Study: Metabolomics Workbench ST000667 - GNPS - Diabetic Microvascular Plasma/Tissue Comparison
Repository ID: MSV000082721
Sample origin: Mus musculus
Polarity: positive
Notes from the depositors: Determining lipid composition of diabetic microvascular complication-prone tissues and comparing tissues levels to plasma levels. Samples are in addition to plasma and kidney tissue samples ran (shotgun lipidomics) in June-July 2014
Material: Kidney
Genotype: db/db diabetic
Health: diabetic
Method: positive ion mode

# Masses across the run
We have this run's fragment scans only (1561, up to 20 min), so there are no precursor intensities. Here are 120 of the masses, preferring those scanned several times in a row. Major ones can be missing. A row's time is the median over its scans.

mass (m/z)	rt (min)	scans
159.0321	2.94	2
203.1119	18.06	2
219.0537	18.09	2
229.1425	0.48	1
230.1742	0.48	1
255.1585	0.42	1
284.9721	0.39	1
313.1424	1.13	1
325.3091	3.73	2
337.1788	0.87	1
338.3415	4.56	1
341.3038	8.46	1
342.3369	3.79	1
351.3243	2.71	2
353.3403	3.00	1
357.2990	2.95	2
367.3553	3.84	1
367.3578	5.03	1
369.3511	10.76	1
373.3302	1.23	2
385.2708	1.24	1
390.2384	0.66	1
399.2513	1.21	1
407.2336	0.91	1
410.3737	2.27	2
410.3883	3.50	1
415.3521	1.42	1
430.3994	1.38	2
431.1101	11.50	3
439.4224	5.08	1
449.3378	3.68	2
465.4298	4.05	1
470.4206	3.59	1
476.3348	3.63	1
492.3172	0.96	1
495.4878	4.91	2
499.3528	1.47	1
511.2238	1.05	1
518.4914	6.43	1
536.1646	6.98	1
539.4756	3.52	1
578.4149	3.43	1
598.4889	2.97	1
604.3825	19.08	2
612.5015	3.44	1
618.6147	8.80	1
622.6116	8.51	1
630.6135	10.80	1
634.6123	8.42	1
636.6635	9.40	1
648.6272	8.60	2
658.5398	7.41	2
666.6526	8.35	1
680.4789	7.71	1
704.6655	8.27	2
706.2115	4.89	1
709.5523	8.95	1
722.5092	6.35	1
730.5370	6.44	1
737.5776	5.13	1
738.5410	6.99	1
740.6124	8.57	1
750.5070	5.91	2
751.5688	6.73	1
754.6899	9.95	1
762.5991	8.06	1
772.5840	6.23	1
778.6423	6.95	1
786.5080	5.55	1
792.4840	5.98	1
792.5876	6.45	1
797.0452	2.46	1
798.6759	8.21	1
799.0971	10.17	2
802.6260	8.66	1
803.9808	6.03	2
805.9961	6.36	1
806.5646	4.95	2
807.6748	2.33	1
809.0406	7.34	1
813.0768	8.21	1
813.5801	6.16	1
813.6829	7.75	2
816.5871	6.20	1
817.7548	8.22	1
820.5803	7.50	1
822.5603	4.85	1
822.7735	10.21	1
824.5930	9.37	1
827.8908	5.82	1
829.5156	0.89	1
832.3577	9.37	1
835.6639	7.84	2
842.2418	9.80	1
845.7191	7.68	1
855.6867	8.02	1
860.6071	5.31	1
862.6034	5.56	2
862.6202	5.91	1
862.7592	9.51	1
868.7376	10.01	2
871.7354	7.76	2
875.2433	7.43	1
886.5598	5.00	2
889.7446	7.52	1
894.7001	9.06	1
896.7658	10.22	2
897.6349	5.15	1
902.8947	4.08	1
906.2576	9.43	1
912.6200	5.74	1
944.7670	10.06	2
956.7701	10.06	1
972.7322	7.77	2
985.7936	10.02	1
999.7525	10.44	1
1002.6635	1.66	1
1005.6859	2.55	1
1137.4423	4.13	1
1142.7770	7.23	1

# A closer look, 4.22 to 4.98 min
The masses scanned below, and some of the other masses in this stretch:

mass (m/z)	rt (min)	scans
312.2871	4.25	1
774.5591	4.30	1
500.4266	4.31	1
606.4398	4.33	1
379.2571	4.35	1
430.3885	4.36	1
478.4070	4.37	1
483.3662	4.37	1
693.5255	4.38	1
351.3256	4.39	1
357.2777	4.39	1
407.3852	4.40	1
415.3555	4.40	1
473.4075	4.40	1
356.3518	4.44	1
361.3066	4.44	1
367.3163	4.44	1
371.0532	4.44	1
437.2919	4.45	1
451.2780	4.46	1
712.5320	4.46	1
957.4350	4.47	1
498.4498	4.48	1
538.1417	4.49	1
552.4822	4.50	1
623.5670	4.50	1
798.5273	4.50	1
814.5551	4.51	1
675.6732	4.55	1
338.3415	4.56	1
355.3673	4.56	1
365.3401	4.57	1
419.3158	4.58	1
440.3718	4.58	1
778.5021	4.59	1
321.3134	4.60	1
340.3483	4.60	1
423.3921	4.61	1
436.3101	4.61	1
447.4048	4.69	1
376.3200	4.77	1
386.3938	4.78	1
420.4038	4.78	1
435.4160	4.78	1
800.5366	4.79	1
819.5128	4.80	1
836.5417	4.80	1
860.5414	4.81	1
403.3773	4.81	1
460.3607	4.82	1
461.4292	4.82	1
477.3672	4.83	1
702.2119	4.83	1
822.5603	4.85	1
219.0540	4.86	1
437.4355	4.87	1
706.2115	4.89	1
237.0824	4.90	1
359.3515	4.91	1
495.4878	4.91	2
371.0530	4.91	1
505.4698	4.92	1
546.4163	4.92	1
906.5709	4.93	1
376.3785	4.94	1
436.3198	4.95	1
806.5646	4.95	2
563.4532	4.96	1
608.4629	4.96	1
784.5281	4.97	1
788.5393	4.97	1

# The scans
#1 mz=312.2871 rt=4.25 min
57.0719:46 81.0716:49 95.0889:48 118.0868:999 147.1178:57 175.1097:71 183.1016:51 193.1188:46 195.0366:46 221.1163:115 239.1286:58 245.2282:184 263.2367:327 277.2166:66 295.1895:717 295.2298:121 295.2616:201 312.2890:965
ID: Best ion formula, uncertain: C19H38NO2+.
Peak formulas, by exact mass: 312.2890 precursor; 295.2616 C19H35O2+; 263.2367 C18H31O+; 245.2282 C18H29+; 147.1178 C11H15+; 118.0868 C5H12NO2+

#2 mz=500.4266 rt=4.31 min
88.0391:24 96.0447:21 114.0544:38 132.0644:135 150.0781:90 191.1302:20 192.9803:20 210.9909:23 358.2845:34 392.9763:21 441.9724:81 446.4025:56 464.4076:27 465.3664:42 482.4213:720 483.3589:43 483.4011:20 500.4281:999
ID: Ranked ion formulas (unconfirmed): C29H58NO5+ 0.22. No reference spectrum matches.

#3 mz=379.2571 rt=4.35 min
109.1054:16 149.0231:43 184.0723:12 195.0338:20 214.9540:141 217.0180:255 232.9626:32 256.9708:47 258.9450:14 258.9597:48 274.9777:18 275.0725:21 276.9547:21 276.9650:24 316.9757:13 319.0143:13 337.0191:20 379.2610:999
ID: Best ion formula, uncertain: C24H36NaO2+. This ion alone may not settle the call.

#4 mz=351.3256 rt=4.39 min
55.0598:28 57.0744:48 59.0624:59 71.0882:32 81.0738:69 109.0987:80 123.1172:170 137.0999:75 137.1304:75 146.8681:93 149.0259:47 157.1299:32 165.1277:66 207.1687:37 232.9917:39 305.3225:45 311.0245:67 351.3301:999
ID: Losses from the precursor: CH2O2 to 305.3225. By mass alone: 123.1172 C9H15+. No confident formula. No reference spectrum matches.

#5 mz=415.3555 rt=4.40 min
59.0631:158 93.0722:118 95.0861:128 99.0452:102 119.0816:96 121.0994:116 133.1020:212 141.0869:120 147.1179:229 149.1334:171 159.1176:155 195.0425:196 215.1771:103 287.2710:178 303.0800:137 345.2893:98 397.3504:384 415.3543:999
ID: Likely formula C28H46O2 ([M+H]+, ion C28H47O2+).

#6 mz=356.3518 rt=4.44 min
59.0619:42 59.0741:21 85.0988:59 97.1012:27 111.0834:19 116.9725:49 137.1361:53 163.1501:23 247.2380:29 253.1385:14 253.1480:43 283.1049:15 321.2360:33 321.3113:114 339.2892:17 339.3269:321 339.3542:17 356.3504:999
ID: Ion formula C22H46NO2+; adduct and structure open.

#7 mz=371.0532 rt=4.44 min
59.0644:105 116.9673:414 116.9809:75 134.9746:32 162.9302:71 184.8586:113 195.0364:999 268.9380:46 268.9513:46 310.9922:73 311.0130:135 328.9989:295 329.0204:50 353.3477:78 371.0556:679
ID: Likely metal adduct ion. A better scan would help confirm this.

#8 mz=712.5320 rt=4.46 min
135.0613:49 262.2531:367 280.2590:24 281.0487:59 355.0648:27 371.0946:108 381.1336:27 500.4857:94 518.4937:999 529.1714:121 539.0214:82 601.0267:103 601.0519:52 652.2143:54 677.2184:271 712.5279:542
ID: Ranked ion formulas (unconfirmed): C40H74NO9+ 0.18. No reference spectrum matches.

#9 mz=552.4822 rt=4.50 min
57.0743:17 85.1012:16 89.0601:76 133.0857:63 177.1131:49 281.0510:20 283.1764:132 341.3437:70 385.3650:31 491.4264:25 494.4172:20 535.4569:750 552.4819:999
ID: [M+NH4]+ of C30H62O7; a weak lead is CCCCCCCCCCCCCCCCCCOCCOCCOCCOCCOCCOCCO or something close to it.
Peak formulas, by exact mass: 552.4819 precursor; 535.4569 C30H63O7+; 283.1764 C12H27O7+

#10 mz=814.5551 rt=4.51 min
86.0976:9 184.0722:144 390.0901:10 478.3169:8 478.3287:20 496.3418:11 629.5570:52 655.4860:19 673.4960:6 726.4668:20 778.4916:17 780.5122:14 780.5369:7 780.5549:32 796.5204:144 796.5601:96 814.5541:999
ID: Level 3: PS 38:3 | C44H80NO10P | [M+H]+.
Peak formulas, by exact mass: 814.5541 precursor; 796.5204 C44H77O10P+•; 726.4668 C39H69NO9P+; 673.4960 C41H70O5P+; 655.4860 C41H68O4P+; 496.3418 C24H51NO7P+; 478.3287 C24H49NO6P+; 478.3169 C27H44NO6+

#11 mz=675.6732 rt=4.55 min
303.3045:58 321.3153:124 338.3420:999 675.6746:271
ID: Ion formula C44H87N2O2+; adduct and structure open.
Peak formulas, by exact mass: 675.6746 precursor; 338.3420 C22H44NO+; 321.3153 C22H41O+; 303.3045 C22H39+

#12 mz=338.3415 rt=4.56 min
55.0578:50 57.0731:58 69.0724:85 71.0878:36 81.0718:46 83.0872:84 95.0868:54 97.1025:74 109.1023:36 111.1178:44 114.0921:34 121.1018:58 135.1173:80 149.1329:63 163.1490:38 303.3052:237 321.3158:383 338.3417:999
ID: Ion formula C22H44NO+; adduct and structure open. Class: Fatty Acyls.
Peak formulas, by exact mass: 338.3417 precursor; 321.3158 C22H41O+; 303.3052 C22H39+; 163.1490 C12H19+; 149.1329 C11H17+; 135.1173 C10H15+; 121.1018 C9H13+; 114.0921 C6H12NO+; 111.1178 C8H15+; 109.1023 C8H13+; 97.1025 C7H13+; 95.0868 C7H11+

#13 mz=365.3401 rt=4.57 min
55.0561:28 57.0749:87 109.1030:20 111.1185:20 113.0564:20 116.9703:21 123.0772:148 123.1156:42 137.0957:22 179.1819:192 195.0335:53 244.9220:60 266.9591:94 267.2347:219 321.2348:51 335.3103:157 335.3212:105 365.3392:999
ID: Best ion formula, uncertain: C24H45O2+. A better scan would help confirm this.

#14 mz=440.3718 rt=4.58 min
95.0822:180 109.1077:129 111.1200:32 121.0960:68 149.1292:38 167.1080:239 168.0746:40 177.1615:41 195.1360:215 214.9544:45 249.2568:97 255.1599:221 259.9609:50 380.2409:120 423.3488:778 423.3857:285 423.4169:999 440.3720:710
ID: Losses from the precursor: NH3 to 423.3488. By mass alone: 167.1080 C10H15O2+. No confident formula. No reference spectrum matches.

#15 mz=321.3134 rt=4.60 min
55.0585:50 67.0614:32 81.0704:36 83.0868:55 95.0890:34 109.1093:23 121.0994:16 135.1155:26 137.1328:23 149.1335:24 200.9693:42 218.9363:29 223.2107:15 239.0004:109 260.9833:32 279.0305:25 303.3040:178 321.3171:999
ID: Best ion formula, uncertain: C22H41O+.

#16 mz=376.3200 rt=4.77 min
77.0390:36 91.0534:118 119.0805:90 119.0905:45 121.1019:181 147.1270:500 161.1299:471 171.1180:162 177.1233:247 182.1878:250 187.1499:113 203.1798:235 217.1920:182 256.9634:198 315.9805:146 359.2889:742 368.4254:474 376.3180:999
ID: By mass alone: 171.1180 C13H15+, 121.1019 C9H13+, 119.0805 C4H11N2O2+. No confident formula. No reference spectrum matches.

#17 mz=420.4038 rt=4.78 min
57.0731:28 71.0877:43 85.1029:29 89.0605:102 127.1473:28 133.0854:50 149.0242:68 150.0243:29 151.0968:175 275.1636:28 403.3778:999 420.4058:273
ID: Likely formula C24H50O4 ([M+NH4]+, ion C24H54NO4+).
Peak formulas, by exact mass: 420.4058 precursor; 403.3778 C24H51O4+; 151.0968 C6H15O4+

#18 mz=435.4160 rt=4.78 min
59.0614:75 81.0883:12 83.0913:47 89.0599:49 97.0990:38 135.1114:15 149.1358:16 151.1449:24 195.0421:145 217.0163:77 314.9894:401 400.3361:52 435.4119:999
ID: By mass alone: 89.0599 C4H9O2+, 59.0614 C2H7N2+. No confident formula. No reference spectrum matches.

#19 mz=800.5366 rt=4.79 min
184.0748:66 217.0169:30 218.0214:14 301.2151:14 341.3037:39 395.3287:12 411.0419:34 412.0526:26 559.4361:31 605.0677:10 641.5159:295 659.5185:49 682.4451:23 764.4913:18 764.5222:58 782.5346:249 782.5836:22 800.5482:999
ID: Best ion formula, uncertain: C43H79NO10P+. Class: Glycerophospholipids.
Peak formulas, by exact mass: 800.5482 precursor; 782.5346 C43H77NO9P+; 764.5222 C43H75NO8P+; 682.4451 C37H65NO8P+; 659.5185 C41H72O4P+; 559.4361 C35H59O5+; 341.3037 C21H41O3+; 301.2151 C20H29O2+

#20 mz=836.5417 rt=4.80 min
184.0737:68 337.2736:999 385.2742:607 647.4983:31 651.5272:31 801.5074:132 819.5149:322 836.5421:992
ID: Likely formula C46H75O10P ([M+NH4]+, ion C46H79NO10P+). Class: Glycerophospholipids.
Peak formulas, by exact mass: 836.5421 precursor; 819.5149 C46H76O10P+; 801.5074 C46H74O9P+; 337.2736 C21H37O3+; 184.0737 C5H15NO4P+

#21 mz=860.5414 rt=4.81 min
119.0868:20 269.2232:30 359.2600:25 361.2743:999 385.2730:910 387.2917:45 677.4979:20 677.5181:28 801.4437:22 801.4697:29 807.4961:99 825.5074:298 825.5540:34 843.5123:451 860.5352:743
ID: Losses from the precursor: H2O + NH3 to 825.5074. No confident formula. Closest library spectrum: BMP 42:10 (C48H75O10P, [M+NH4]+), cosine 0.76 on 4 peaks; too weak to name it. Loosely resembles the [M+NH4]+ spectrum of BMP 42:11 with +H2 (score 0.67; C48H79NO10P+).

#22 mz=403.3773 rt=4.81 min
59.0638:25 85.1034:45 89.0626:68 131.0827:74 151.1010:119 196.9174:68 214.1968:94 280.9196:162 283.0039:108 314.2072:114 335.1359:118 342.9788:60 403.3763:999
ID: Elutes with scan 17, and the two masses fit one molecule, C24H50O4, as [M+NH4]+ there and [M+H]+ here. So this ion is probably C24H51O4+.

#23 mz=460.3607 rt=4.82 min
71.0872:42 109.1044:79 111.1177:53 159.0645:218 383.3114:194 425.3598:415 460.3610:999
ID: Best ion formula, uncertain: C25H50NO6+.

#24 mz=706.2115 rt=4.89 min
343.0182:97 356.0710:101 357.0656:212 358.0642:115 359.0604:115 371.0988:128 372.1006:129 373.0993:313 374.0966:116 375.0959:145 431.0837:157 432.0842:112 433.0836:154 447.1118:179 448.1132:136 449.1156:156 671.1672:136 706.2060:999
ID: Ranked ion formulas (unconfirmed): C36H36NO14+ 0.14. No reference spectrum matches.

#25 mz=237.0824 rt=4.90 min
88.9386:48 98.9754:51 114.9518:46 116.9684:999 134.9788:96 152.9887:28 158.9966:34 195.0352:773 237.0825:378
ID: Likely inorganic or metal-containing ion.

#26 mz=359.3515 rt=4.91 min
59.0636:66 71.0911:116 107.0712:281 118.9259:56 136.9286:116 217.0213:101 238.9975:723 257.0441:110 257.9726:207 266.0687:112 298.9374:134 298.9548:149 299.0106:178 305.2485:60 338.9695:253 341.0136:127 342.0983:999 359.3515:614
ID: Best ion formula, uncertain: C22H47O3+. This ion alone may not settle the call. Some main peaks are unassigned, so the spectrum may be mixed.

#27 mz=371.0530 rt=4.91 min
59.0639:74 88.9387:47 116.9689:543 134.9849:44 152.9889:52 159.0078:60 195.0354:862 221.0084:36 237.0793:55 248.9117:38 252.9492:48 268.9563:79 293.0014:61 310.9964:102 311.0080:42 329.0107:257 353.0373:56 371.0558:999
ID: Likely metal adduct ion. A better scan would help confirm this.

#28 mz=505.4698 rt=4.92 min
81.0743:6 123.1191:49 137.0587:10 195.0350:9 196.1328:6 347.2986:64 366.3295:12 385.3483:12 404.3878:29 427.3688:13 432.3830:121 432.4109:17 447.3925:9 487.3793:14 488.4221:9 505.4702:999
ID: Best ion formula, uncertain: C32H61N2O2+. A better scan would help confirm this.
Peak formulas, by exact mass: 505.4702 precursor; 447.3925 C28H51N2O2+; 432.4109 C28H52N2O+•; 432.3830 C28H50NO2+; 404.3878 C27H50NO+; 196.1328 C11H18NO2+; 137.0587 C8H9O2+
Ranked candidates for C32H60N2O2 [M+H]+: CC(C)(C)NC1(CCCCCNC(=O)CCCCC2C(=O)C2C(C)(C)C)CCCCCCCCCC1 (16%); not listed (84%)

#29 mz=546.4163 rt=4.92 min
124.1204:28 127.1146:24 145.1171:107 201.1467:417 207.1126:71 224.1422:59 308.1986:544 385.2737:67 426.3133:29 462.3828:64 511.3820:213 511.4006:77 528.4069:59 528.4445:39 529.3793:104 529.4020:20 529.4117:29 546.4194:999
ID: The fragments point to diacylglycerol: DG 8:0_22:6, C33H52O5, [M+NH4]+.
Peak formulas, by exact mass: 546.4194 precursor; 528.4069 C33H54NO4+; 511.4006 C33H53NO3+•; 511.3820 C33H51O4+; 385.2737 C25H37O3+; 308.1986 C18H28O4+•; 224.1422 C16H18N+

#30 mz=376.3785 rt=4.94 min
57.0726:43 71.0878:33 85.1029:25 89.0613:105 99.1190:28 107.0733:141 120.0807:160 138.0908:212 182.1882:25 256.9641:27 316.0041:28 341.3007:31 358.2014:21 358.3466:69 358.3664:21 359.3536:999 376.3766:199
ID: [M+NH4]+ of C22H46O3; a weak lead is 2-(2-octadecoxyethoxy)ethanol, CCCCCCCCCCCCCCCCCCOCCOCCO or something close to it. Class: Organooxygen compounds.
Peak formulas, by exact mass: 376.3766 precursor; 359.3536 C22H47O3+

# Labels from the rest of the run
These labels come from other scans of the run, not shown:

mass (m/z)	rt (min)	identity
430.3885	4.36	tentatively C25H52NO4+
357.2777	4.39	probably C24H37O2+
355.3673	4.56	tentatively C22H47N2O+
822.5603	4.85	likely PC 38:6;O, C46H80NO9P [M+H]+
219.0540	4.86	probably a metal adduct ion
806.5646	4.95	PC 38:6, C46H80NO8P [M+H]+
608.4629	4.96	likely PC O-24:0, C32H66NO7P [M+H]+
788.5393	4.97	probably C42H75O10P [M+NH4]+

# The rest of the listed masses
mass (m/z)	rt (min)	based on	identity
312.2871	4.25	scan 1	tentatively C19H38NO2+
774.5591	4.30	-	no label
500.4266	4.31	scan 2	no label
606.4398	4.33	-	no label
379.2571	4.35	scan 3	tentatively C24H36NaO2+
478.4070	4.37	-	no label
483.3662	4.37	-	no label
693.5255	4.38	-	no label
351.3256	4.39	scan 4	no label
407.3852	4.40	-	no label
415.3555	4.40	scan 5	probably C28H46O2 [M+H]+
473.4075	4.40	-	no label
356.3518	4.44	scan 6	probably C22H46NO2+
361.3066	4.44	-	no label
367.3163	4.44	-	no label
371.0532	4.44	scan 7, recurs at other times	probably a metal adduct ion (perhaps background, or a peak's tail)
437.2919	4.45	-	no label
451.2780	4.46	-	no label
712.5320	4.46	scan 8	no label
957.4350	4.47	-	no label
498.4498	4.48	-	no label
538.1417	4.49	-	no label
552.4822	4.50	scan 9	tentatively CCCCCCCCCCCCCCCCCCOCCOCCOCCOCCOCCOCCO or an isomer, C30H62O7 [M+NH4]+, usually a lab contaminant
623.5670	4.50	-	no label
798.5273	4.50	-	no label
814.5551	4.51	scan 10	PS 38:3, C44H80NO10P [M+H]+
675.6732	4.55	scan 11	C44H87N2O2+
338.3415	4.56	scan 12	C22H44NO+
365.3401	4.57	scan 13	tentatively C24H45O2+
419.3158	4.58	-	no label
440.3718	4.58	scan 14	no label
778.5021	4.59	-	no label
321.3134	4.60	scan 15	tentatively C22H41O+
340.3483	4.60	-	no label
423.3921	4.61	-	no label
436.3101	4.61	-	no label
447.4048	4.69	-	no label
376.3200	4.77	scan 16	no label
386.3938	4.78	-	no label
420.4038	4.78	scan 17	probably C24H50O4 [M+NH4]+
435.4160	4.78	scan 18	no label
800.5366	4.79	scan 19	tentatively C43H79NO10P+
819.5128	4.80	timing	probably [M+H]+ of the molecule that gives 836.5417 (C46H75O10P)
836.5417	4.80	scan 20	probably C46H75O10P [M+NH4]+
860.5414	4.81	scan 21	no label
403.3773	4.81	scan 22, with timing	probably [M+H]+ of the molecule that gives 420.4038 (C24H50O4)
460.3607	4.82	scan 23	tentatively C25H50NO6+
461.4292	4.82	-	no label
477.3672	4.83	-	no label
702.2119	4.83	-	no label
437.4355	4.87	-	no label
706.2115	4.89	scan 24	no label
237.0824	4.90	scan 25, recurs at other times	probably an inorganic or metal-containing ion (perhaps background, or a peak's tail)
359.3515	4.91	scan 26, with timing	probably [M+H]+ of the molecule that gives 376.3785 (tentatively 2-(2-octadecoxyethoxy)ethanol or an isomer), usually a lab contaminant
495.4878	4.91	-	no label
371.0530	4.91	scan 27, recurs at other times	probably a metal adduct ion (perhaps background, or a peak's tail)
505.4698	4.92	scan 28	tentatively C32H61N2O2+
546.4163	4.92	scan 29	DG 8:0_22:6, C33H52O5 [M+NH4]+
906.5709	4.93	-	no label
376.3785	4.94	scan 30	tentatively 2-(2-octadecoxyethoxy)ethanol or an isomer, C22H46O3 [M+NH4]+, usually a lab contaminant
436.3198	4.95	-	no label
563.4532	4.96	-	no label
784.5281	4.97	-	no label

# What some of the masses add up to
- At 4.78 min, 2 masses probably come from one molecule, C24H50O4: 420.4038 [M+NH4]+ and 403.3773 [M+H]+.
- At 4.80 min, 2 masses probably come from one molecule, C46H75O10P: 836.5417 [M+NH4]+ and 819.5128 [M+H]+.
- At 4.94 min, 2 masses probably come from one molecule, tentatively 2-(2-octadecoxyethoxy)ethanol or an isomer (C22H46O3), usually a lab contaminant: 376.3785 [M+NH4]+ and 359.3515 [M+H]+.